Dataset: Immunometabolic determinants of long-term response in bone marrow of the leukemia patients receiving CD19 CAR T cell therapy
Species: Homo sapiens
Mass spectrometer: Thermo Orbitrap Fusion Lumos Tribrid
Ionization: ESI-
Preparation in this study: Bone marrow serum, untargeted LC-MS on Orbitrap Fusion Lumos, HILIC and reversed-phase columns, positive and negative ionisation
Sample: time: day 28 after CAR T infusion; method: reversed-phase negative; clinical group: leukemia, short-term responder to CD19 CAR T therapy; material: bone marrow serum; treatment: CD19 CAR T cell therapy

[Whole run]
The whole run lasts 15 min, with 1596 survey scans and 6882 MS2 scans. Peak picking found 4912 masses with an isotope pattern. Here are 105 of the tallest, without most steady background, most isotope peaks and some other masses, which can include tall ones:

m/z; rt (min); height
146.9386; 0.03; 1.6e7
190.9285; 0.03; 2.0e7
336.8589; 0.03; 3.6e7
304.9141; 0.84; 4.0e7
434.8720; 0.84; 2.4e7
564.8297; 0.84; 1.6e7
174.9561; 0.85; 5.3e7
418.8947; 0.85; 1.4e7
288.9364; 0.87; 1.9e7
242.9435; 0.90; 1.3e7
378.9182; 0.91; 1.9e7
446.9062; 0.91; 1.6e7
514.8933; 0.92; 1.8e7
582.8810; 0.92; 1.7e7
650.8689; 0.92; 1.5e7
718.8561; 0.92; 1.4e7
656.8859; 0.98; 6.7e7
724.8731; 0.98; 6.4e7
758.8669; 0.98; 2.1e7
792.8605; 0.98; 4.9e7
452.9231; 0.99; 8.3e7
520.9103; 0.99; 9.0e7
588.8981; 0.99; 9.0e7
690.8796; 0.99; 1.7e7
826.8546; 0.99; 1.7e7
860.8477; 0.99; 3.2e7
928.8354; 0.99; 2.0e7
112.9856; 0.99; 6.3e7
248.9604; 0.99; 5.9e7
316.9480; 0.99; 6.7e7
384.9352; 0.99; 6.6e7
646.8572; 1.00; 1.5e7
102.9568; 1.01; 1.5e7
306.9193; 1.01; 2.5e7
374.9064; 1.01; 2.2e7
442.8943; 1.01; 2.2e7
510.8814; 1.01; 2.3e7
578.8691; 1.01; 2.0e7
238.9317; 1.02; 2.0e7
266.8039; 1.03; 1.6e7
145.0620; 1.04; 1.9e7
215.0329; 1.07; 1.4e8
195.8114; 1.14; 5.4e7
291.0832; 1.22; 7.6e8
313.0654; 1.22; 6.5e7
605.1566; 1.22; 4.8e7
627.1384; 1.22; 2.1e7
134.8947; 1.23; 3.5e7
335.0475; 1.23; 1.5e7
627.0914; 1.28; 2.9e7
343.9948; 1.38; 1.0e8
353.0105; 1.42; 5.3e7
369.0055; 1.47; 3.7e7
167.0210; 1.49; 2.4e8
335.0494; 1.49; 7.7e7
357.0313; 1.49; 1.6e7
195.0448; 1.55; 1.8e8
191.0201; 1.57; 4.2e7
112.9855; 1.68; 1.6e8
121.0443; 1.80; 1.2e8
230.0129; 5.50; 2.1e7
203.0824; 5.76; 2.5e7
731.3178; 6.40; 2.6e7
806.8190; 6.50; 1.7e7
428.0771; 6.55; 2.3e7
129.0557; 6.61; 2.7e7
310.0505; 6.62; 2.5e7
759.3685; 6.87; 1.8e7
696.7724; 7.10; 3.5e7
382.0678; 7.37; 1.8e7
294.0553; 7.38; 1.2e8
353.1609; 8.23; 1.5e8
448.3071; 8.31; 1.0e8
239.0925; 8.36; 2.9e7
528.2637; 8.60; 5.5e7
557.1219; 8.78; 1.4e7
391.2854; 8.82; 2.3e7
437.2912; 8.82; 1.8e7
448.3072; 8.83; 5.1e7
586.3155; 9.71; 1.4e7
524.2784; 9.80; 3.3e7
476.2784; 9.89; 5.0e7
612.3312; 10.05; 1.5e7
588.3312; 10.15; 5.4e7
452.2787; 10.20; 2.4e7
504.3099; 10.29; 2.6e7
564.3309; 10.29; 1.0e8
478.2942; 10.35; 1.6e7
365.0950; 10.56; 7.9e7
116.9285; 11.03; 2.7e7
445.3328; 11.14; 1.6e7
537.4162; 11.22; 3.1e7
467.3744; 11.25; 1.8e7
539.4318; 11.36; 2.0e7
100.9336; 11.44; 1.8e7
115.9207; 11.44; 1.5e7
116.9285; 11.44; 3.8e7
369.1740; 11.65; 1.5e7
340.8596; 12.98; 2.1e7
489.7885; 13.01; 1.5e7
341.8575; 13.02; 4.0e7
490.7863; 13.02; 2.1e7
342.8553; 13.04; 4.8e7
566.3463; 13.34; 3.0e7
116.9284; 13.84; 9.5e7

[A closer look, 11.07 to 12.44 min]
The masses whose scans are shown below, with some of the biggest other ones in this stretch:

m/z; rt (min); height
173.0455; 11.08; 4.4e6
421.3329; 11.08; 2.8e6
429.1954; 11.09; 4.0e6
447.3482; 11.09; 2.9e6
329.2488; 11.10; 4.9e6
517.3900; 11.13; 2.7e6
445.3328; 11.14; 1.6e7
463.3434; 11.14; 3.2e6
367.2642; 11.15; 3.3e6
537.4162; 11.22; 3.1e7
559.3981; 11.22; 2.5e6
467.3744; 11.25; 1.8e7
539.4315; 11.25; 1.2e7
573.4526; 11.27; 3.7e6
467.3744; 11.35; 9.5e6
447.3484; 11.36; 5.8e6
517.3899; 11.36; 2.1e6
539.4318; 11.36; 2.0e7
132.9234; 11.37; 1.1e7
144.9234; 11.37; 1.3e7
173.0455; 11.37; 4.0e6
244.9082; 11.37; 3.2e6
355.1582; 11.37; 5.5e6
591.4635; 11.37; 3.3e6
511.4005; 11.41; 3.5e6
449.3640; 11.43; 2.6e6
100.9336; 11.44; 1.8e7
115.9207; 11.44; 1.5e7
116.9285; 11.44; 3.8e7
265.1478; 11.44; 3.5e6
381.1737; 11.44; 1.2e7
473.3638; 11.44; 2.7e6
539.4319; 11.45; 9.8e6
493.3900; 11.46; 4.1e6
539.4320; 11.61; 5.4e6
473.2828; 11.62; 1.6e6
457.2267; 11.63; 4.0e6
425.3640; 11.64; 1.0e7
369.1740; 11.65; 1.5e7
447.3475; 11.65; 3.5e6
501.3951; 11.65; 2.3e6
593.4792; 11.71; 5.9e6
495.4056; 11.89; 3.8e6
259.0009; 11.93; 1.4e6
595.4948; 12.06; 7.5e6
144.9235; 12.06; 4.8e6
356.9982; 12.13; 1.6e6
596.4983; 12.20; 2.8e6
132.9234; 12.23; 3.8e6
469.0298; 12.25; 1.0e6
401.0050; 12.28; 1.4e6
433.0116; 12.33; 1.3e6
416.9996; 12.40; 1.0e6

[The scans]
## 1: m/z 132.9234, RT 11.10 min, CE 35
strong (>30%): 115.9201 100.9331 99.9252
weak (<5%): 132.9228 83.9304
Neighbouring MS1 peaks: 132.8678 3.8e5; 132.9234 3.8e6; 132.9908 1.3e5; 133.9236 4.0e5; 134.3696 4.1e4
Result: Reads as inorganic or metal-containing ion.

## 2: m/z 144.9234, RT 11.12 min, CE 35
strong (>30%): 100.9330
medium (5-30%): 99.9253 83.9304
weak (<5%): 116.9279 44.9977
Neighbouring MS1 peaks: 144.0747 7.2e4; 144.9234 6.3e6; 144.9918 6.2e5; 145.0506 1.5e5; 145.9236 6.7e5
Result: Reads as inorganic or metal-containing ion.

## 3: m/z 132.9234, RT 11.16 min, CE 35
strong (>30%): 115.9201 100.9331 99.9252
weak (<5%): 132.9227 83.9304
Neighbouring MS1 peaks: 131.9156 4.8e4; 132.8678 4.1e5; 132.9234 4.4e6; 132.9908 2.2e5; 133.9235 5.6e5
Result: Reads as inorganic or metal-containing ion.

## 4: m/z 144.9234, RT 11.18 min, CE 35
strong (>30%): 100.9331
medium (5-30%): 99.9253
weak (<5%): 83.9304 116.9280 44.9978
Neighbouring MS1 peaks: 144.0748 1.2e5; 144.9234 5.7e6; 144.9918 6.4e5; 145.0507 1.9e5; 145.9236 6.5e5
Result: Reads as inorganic or metal-containing ion.

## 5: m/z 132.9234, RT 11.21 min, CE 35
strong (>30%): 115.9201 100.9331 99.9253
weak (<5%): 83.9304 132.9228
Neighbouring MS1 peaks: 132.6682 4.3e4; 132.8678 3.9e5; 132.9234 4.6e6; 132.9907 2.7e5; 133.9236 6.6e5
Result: Reads as inorganic or metal-containing ion.

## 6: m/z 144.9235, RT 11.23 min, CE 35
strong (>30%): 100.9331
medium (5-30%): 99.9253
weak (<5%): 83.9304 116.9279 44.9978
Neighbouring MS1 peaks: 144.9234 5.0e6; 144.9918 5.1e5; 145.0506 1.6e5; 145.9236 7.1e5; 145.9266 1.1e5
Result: Reads as inorganic or metal-containing ion.

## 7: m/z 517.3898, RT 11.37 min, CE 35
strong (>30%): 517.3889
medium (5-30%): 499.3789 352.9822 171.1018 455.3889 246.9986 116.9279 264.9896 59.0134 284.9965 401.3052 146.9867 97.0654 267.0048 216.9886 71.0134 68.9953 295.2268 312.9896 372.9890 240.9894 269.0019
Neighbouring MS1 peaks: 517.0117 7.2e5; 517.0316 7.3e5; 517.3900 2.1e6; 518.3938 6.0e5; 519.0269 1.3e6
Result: Tentative composition C32H53O5-. The spectrum may be mixed.

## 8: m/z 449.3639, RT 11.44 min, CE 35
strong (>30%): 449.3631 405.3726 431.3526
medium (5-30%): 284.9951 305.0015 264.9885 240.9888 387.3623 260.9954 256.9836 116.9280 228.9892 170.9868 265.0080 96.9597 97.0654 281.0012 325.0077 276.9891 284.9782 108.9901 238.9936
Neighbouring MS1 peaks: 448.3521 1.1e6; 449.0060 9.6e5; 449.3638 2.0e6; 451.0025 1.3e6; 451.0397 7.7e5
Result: Mass differences fit CO2 to 405.3726. The ion is C28H49O4-. The spectrum may be mixed.

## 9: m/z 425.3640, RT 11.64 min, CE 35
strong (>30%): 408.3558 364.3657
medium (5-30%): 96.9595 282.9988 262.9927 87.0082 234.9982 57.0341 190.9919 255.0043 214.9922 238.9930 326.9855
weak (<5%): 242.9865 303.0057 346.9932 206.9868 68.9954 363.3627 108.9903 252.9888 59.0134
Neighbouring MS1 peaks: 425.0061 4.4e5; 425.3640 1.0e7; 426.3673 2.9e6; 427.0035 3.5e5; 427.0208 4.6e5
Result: The ion is C26H49O4-. A better scan would help confirm this. Some main peaks are unassigned, so the spectrum may be mixed.

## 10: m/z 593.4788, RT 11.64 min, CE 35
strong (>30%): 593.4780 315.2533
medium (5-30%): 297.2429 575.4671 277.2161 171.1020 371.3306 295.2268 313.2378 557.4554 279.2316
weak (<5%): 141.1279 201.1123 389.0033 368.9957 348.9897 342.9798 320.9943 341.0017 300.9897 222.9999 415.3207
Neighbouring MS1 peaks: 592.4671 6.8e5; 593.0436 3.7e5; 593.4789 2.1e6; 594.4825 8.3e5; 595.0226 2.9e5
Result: Mass differences fit 2 H2O to 557.4554. Ion C36H65O6-, likely [M-H]- of C36H66O6; structure open. Likely class: Fatty Acyls.

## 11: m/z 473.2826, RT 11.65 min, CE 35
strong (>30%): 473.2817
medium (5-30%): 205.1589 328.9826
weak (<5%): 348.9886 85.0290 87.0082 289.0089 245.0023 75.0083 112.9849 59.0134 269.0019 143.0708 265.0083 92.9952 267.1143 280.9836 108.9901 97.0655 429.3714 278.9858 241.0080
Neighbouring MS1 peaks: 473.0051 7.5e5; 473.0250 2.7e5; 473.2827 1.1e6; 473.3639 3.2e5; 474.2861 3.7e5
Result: Tentative composition C28H42O4P-. The call may need more than this one scan. The spectrum may be mixed.

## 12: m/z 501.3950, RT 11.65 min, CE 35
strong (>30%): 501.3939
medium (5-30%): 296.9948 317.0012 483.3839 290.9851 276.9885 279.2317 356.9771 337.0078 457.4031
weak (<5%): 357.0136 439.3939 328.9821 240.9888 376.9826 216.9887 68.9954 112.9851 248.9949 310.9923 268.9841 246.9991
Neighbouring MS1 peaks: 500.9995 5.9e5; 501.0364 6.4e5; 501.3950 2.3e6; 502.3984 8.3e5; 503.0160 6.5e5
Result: Mass differences fit CO2 to 457.4031. Tentative composition C32H53O4-.

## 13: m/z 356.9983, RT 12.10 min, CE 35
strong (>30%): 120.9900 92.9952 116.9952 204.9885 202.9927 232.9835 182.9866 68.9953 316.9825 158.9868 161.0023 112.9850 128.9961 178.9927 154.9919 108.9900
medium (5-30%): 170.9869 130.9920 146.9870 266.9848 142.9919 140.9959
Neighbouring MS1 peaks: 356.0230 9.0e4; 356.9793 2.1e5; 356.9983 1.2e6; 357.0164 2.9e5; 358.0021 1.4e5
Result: Unassigned.

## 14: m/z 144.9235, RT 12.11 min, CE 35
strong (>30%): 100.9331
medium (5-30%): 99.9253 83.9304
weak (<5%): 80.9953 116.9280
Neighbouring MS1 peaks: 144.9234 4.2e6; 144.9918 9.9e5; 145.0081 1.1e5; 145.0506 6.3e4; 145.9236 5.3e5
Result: Reads as inorganic or metal-containing ion.

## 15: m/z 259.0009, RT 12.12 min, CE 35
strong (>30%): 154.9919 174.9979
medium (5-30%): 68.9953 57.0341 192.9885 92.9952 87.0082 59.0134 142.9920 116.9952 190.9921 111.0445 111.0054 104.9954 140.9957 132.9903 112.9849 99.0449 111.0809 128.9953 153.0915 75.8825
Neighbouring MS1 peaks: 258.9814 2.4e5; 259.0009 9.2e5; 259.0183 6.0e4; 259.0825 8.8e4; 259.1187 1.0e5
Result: Not annotated.

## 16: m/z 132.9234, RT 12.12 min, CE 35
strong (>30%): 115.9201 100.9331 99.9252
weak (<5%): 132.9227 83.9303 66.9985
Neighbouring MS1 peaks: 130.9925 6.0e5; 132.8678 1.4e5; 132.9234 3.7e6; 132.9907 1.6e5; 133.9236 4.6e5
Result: Reads as inorganic or metal-containing ion.

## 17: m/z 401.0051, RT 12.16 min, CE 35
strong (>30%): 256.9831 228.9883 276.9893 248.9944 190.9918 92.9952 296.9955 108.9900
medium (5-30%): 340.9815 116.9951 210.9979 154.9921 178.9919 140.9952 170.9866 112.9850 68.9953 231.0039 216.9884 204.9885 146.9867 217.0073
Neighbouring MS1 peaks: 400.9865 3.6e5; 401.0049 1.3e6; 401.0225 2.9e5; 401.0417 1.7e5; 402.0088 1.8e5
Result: Mass differences fit C2H4O2 to 340.9815.

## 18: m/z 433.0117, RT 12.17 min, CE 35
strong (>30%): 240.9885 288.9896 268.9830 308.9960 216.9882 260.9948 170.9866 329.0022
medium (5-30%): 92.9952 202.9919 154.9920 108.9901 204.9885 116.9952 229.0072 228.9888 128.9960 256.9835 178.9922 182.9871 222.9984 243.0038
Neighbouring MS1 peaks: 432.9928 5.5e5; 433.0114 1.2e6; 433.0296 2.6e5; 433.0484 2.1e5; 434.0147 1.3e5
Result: Reads as metal adduct ion.

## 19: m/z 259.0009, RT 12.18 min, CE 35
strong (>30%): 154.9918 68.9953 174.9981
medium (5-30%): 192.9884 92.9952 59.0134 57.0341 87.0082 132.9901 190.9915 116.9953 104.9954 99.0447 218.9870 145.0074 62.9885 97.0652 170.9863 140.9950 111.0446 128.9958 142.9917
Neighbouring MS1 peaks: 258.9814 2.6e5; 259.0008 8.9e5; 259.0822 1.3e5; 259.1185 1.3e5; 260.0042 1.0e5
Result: Unknown.

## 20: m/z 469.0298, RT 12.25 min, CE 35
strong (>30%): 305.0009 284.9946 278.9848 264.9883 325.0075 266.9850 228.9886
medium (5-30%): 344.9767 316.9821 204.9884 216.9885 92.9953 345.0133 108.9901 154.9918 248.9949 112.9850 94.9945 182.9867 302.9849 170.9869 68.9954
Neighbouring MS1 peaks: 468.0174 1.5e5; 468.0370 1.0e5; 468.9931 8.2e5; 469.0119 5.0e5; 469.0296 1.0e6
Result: Reads as metal adduct ion. The spectrum may be mixed.

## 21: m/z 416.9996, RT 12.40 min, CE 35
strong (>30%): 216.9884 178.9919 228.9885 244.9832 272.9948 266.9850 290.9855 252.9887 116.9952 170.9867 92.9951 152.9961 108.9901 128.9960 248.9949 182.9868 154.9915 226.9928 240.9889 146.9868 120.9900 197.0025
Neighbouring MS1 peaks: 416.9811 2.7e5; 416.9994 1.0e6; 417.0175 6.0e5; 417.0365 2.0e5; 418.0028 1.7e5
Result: Reads as metal adduct ion. The spectrum may be mixed.

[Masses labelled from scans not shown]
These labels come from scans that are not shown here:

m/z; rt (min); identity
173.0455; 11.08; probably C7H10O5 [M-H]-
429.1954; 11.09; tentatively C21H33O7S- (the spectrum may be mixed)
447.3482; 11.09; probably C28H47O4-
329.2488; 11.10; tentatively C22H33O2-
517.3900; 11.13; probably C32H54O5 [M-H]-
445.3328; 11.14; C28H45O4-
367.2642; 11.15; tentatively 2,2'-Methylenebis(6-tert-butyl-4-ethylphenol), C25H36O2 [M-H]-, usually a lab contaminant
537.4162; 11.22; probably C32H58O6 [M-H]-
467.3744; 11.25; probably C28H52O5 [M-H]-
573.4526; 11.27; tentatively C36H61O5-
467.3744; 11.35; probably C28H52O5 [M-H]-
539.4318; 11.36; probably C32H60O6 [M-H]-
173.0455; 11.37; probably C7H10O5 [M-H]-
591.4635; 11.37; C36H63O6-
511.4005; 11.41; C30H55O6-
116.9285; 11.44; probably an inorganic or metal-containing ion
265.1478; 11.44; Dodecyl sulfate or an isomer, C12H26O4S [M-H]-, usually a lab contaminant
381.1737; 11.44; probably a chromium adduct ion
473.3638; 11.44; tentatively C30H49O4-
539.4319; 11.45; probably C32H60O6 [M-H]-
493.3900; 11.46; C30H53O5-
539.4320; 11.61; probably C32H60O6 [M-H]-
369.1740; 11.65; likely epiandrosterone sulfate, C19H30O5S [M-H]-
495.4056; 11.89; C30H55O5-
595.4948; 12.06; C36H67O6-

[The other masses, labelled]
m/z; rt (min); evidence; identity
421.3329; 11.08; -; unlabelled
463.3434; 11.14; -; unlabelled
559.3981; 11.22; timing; probably [M+Na-2H]- of the molecule that gives 537.4162 (C32H58O6)
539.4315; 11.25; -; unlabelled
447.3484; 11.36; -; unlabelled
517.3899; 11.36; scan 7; tentatively C32H53O5- (the spectrum may be mixed)
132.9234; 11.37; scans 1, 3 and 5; probably an inorganic or metal-containing ion
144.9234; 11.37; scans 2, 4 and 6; probably an inorganic or metal-containing ion
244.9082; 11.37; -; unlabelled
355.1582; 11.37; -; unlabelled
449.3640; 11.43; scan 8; probably C28H49O4- (the spectrum may be mixed)
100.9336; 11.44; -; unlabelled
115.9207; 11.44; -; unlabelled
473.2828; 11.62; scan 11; tentatively C28H42O4P- (the spectrum may be mixed)
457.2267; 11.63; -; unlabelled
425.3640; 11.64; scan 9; probably C26H49O4- (the spectrum may be mixed)
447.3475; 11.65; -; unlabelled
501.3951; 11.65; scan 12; tentatively C32H53O4-
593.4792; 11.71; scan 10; probably C36H66O6 [M-H]-
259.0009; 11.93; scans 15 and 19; unlabelled
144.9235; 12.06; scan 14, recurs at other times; probably an inorganic or metal-containing ion (perhaps background, or a peak's tail)
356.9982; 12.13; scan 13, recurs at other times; unlabelled (perhaps background, or a peak's tail)
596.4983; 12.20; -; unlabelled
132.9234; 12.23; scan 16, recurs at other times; probably an inorganic or metal-containing ion (perhaps background, or a peak's tail)
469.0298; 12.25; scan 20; probably a metal adduct ion
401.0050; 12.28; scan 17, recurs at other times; unlabelled (perhaps background, or a peak's tail)
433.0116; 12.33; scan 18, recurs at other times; probably a metal adduct ion (perhaps background, or a peak's tail)
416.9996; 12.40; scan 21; probably a metal adduct ion

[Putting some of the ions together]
- At 11.22 min, 2 masses probably come from one molecule, C32H58O6: 537.4162 [M-H]- and 559.3981 [M+Na-2H]-.